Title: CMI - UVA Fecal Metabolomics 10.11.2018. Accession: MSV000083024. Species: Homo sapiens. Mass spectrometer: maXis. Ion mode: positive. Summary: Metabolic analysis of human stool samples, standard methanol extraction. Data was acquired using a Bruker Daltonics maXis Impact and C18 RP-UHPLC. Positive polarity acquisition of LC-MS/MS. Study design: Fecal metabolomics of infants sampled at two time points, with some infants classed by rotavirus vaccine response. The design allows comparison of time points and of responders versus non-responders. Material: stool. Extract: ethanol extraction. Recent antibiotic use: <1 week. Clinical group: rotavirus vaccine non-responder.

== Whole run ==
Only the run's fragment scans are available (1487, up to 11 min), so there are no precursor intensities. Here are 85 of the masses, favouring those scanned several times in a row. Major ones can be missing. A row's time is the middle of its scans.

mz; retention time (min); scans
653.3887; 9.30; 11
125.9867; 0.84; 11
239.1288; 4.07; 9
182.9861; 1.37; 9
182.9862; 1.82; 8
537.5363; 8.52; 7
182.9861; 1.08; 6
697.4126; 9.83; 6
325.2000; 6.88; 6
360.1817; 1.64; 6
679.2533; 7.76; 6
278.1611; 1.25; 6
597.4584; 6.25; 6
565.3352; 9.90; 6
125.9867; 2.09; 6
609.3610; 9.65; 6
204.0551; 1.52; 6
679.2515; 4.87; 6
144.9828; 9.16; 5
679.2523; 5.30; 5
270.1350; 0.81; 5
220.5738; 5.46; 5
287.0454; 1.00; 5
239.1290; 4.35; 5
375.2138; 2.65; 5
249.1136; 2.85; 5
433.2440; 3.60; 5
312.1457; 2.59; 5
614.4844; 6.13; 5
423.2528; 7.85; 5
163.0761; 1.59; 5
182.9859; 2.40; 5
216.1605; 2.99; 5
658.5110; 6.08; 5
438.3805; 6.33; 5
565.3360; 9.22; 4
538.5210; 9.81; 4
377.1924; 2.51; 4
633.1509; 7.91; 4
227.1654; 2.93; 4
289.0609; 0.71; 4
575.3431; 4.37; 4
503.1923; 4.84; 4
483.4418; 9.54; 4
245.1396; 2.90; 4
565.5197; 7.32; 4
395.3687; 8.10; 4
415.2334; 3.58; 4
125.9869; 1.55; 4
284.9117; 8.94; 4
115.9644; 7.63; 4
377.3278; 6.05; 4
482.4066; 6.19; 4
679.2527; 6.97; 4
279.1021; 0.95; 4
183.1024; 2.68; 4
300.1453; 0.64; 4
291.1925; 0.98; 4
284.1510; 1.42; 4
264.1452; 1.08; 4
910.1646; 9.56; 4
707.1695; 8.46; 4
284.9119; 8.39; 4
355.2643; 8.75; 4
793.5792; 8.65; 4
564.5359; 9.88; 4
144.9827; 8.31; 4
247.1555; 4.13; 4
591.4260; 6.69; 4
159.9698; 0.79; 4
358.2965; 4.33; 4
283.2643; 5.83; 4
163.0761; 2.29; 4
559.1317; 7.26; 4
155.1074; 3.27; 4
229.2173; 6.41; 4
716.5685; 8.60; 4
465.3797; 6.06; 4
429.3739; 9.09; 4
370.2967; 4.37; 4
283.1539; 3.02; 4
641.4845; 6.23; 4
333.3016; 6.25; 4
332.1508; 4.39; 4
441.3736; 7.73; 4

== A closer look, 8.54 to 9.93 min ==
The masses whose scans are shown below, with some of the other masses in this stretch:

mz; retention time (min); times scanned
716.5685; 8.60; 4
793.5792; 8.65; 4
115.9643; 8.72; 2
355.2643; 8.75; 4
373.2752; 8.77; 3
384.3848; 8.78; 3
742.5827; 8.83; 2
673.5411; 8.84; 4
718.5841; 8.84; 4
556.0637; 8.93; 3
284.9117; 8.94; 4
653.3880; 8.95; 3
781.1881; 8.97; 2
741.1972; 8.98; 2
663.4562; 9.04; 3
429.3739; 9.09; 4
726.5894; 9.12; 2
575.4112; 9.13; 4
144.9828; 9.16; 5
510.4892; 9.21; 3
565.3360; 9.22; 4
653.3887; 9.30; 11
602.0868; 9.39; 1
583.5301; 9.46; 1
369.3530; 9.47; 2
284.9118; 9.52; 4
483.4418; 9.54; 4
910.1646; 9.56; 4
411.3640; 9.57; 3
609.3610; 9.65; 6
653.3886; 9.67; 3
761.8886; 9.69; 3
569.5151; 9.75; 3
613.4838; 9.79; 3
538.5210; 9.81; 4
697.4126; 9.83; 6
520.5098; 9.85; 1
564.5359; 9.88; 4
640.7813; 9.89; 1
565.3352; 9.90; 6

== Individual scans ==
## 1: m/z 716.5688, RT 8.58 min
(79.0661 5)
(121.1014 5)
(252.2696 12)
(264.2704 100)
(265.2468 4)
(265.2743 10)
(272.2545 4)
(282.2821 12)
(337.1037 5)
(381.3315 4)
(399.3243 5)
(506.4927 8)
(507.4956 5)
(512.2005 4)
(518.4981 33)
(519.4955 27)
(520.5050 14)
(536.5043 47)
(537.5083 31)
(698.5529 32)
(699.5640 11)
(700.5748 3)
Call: Likely formula C40H77NO9 ([M+H]+, ion C40H78NO9+). Confidence 0.96. Class: Sphingolipids.
Peak assignments:
  121.1014 = C9H13+
  252.2696 = C17H34N+
  264.2704 = C18H34N+
  506.4927 = C33H64NO2+
  507.4956 = C37H63+
  519.4955 = C38H63+
  536.5043 = C34H66NO3+

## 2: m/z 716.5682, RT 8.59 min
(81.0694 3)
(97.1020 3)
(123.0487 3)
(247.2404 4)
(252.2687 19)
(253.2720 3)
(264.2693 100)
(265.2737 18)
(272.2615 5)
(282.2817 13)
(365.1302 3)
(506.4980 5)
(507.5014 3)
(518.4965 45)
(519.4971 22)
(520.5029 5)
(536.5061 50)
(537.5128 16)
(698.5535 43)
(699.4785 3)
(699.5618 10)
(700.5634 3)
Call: Likely formula C40H77NO9 ([M+H]+, ion C40H78NO9+). Confidence 0.98. Class: Sphingolipids.
Peak assignments:
  252.2687 = C17H34N+
  264.2693 = C18H34N+
  518.4965 = C34H64NO2+
  536.5061 = C34H66NO3+

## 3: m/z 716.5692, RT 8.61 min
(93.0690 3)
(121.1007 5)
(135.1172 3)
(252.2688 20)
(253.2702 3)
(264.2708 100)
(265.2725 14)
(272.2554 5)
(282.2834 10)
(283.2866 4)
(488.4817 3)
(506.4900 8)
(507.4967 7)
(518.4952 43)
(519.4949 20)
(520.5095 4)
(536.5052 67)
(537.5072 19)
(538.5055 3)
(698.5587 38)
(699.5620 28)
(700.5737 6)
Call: Likely formula C40H77NO9 ([M+H]+, ion C40H78NO9+). Confidence 0.98. Class: Sphingolipids.
Peak assignments:
  121.1007 = C9H13+
  252.2688 = C17H34N+
  264.2708 = C18H34N+
  507.4967 = C37H63+
  518.4952 = C34H64NO2+
  519.4949 = C38H63+
  520.5095 = C34H66NO2+
  536.5052 = C34H66NO3+
  698.5587 = C40H76NO8+ loss of H2O

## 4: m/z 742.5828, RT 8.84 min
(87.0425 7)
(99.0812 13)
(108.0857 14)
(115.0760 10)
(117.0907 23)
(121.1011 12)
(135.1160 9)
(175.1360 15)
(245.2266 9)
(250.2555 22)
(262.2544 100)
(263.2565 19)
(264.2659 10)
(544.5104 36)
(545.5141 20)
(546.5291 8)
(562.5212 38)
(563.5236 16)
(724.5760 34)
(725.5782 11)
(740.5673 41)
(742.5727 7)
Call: Likely formula C42H79NO9 ([M+H]+, ion C42H80NO9+). Confidence 0.96. Class: Sphingolipids.
Peak assignments:
  99.0812 = C6H11O+
  115.0760 = C6H11O2+
  117.0907 = C6H13O2+
  121.1011 = C9H13+
  175.1360 = C12H17N+•
  245.2266 = C18H29+
  262.2544 = C18H32N+
  544.5104 = C36H66NO2+
  545.5141 = C33H69O5+
  546.5291 = C36H68NO2+
  562.5212 = C36H68NO3+
  724.5760 = C42H78NO8+ loss of H2O

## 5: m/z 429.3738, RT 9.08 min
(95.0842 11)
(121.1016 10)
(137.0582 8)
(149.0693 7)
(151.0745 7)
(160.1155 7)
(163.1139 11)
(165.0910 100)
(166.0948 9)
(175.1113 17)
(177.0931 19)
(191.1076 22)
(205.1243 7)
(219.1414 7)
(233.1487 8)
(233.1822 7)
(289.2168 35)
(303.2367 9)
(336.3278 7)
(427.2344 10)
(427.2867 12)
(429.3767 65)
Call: Ion formula C29H49O2+; adduct and structure open. Confidence 0.98.
Peak assignments:
  121.1016 = C9H13+
  165.0910 = C10H13O2+
  191.1076 = C12H15O2+
  289.2168 = C19H29O2+
  429.3767 = C29H49O2+ (precursor)

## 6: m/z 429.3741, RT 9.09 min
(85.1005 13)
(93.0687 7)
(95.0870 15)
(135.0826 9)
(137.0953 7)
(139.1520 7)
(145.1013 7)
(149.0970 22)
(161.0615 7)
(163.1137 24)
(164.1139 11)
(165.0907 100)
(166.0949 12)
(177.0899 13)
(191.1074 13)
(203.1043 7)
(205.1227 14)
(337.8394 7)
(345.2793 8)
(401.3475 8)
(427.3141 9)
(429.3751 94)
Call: Ion formula C29H49O2+; adduct and structure open. Confidence 0.98.
Peak assignments:
  145.1013 = C11H13+
  149.0970 = C10H13O+
  165.0907 = C10H13O2+
  191.1074 = C12H15O2+
  205.1227 = C13H17O2+
  345.2793 = C23H37O2+ loss of C6H12
  429.3751 = C29H49O2+ (precursor)

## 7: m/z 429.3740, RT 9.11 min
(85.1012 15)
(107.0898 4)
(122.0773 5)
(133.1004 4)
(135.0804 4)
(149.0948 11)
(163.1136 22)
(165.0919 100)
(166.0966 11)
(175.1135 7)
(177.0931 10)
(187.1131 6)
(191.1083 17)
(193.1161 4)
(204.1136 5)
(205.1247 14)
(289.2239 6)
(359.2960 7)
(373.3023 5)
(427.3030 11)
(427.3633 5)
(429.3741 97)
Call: Ion formula C29H49O2+; adduct and structure open. Confidence 0.99.
Peak assignments:
  85.1012 = C6H13+
  135.0804 = C9H11O+
  165.0919 = C10H13O2+
  187.1131 = C13H15O+
  191.1083 = C12H15O2+
  359.2960 = C24H39O2+ loss of C5H10
  429.3741 = C29H49O2+ (precursor)

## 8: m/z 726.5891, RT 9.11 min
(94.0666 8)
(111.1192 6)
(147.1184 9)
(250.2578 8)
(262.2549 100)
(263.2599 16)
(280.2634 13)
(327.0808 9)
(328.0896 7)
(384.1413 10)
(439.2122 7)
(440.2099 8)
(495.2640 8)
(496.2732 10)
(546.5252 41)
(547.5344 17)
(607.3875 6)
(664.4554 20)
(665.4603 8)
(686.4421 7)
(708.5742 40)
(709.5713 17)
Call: Likely formula C42H79NO8 ([M+H]+, ion C42H80NO8+). A better scan would help confirm this. Confidence 0.83.
Peak assignments:
  262.2549 = C18H32N+
  280.2634 = C18H34NO+
  546.5252 = C36H68NO2+

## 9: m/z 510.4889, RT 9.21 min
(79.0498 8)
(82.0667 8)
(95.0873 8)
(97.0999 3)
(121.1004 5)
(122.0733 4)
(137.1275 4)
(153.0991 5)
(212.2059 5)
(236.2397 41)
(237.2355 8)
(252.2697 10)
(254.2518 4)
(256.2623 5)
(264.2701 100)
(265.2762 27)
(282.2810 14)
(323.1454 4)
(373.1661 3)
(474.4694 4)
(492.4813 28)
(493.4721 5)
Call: Fragments are those of a ceramide. Mass fits Cer 32:1;O2, C32H63NO3, as [M+H]+.
Peak assignments:
  252.2697 = C17H34N+
  264.2701 = C18H34N+
  282.2810 = C18H36NO+
  474.4694 = C32H60NO+ loss of 2 H2O
  492.4813 = C32H62NO2+ loss of H2O

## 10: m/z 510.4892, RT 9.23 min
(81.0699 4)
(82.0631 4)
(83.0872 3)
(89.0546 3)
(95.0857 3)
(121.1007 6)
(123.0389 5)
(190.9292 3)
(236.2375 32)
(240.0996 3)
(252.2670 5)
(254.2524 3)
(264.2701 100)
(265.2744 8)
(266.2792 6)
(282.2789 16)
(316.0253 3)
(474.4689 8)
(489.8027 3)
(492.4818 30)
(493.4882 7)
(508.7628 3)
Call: Level 3: Cer 32:1;O2 | C32H63NO3 | [M+H]+. Sum composition; the individual chains are not resolved.
Peak assignments:
  121.1007 = C9H13+
  236.2375 = C16H30N+
  264.2701 = C18H34N+
  282.2789 = C18H36NO+
  474.4689 = C32H60NO+ loss of 2 H2O
  492.4818 = C32H62NO2+ loss of H2O

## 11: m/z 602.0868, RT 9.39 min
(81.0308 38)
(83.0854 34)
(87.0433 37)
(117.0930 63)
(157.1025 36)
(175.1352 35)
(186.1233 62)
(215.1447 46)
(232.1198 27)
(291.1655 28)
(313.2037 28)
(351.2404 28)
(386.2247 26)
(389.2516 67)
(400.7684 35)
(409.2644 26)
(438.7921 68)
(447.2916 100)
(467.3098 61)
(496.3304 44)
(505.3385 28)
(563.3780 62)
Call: Fragments with one fitting formula: 157.1025 C12H13+, 83.0854 C6H11+.

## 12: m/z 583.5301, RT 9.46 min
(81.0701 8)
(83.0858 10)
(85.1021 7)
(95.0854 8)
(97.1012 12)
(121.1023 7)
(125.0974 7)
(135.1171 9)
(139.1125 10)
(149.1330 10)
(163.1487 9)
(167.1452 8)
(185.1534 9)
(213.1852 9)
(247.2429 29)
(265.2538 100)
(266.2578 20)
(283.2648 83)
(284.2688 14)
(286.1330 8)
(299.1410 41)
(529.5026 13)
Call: Likely formula C36H70O5 ([M+H]+, ion C36H71O5+). Confidence 0.94. Class: Fatty Acyls.
Peak assignments:
  81.0701 = C6H9+
  83.0858 = C6H11+
  85.1021 = C6H13+
  95.0854 = C7H11+
  97.1012 = C7H13+
  121.1023 = C9H13+
  125.0974 = C8H13O+
  135.1171 = C10H15+
  139.1125 = C9H15O+
  149.1330 = C11H17+
  163.1487 = C12H19+
  185.1534 = C11H21O2+
  213.1852 = C13H25O2+
  247.2429 = C18H31+
  265.2538 = C18H33O+
  283.2648 = C18H35O2+
  529.5026 = C36H65O2+ loss of 3 H2O
Candidates for C36H70O5 [M+H]+, with the chance of each:
  12-(12-hydroxyoctadecanoyloxy)octadecanoic acid, CCCCCCC(O)CCCCCCCCCCC(=O)OC(CCCCCC)CCCCCCCCCCC(=O)O, p=13%
  12-(7-hydroxyoctadecanoyloxy)octadecanoic acid, CCCCCCCCCCCC(O)CCCCCC(=O)OC(CCCCCC)CCCCCCCCCCC(=O)O, p=6%
  something else, p=81%

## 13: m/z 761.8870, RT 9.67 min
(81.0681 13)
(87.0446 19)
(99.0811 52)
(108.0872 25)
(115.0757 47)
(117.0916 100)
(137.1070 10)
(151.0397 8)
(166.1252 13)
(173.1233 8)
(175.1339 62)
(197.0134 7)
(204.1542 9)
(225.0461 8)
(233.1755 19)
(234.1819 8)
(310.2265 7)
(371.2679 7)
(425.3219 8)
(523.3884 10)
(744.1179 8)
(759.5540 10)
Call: Fragments with one fitting formula: 117.0916 C6H13O2+, 115.0757 C6H11O2+, 99.0811 C6H11O+, 87.0446 C4H7O2+.

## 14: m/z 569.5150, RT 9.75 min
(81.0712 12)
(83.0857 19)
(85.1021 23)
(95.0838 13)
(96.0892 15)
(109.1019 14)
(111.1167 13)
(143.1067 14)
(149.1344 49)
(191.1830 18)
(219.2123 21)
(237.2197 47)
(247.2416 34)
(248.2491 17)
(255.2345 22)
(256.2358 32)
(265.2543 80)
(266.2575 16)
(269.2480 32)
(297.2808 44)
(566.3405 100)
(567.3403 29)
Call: Ion formula probably C35H69O5+.

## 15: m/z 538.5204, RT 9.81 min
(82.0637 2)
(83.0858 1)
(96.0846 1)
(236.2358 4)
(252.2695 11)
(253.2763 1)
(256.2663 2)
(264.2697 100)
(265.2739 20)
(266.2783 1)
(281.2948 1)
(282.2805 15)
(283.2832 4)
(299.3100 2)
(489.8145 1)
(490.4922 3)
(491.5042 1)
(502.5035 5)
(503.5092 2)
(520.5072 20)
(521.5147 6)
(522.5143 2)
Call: ceramide; Cer 18:1;O2/16:0; C34H67NO3; [M+H]+.
Peak assignments:
  252.2695 = C17H34N+
  264.2697 = C18H34N+
  282.2805 = C18H36NO+

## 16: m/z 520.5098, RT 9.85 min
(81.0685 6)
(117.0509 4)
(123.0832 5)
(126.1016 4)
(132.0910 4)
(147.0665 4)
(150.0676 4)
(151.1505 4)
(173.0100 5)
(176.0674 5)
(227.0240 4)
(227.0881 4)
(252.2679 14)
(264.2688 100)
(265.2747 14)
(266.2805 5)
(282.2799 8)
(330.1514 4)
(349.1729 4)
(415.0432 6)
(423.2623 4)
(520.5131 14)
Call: Appears at about the same time as scan 15, and the two masses fit one molecule, C34H67NO3, as [M+H]+ there and [M+H-H2O]+ here. So this ion is probably C34H66NO2+.
Peak assignments:
  264.2688 = C18H34N+
  282.2799 = C18H36NO+
  520.5131 = C34H66NO2+ (precursor)

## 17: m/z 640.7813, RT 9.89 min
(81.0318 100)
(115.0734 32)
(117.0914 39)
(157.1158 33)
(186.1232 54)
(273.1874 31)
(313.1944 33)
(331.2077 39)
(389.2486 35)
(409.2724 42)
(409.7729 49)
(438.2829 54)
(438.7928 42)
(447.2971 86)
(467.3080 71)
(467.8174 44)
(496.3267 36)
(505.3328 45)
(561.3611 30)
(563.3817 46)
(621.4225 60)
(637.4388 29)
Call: Fragments with one fitting formula: 117.0914 C6H13O2+.

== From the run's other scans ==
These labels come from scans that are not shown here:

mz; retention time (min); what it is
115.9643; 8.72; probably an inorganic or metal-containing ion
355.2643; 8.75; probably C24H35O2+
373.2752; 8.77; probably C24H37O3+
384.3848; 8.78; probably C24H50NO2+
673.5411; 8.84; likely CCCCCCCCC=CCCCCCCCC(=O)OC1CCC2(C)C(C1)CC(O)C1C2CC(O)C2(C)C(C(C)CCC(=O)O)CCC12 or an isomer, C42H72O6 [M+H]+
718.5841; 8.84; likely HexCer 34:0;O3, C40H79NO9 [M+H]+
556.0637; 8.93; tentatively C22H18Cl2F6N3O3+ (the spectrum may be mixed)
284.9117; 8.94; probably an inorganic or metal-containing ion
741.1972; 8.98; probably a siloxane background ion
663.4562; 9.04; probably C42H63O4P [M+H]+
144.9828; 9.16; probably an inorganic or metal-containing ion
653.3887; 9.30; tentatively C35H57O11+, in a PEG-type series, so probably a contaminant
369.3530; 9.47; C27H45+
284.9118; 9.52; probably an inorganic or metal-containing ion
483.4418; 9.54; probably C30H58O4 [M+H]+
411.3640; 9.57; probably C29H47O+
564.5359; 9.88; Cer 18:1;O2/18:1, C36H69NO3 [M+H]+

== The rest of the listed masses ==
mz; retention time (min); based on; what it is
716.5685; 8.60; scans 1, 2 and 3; probably C40H77NO9 [M+H]+
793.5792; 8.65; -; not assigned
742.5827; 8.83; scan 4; probably C42H79NO9 [M+H]+
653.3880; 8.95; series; probably a PEG-type polymer or detergent, one of a series with steps of C2H4O
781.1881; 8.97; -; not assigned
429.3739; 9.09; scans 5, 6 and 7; C29H49O2+
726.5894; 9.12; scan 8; probably C42H79NO8 [M+H]+
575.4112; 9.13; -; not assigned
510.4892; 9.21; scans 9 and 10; Cer 32:1;O2, C32H63NO3 [M+H]+
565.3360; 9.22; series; probably a PEG-type polymer or detergent, one of a series with steps of C2H4O
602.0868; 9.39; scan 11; not assigned
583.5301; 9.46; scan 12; probably C36H70O5 [M+H]+
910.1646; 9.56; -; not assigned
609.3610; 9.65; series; probably a PEG-type polymer or detergent, one of a series with steps of C2H4O
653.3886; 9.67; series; probably a PEG-type polymer or detergent, one of a series with steps of C2H4O
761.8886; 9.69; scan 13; not assigned
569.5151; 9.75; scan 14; tentatively C35H69O5+
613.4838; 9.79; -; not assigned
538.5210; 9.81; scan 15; Cer 18:1;O2/16:0, C34H67NO3 [M+H]+
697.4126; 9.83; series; probably a PEG-type polymer or detergent, one of a series with steps of C2H4O
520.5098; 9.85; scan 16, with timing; probably [M+H-H2O]+ of the molecule that gives 538.5210 (Cer 18:1;O2/16:0)
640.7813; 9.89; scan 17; not assigned
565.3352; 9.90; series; probably a PEG-type polymer or detergent, one of a series with steps of C2H4O

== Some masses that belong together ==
- At 9.81 min, 2 masses probably come from one molecule, Cer 18:1;O2/16:0 (C34H67NO3): 538.5210 [M+H]+ and 520.5098 [M+H-H2O]+.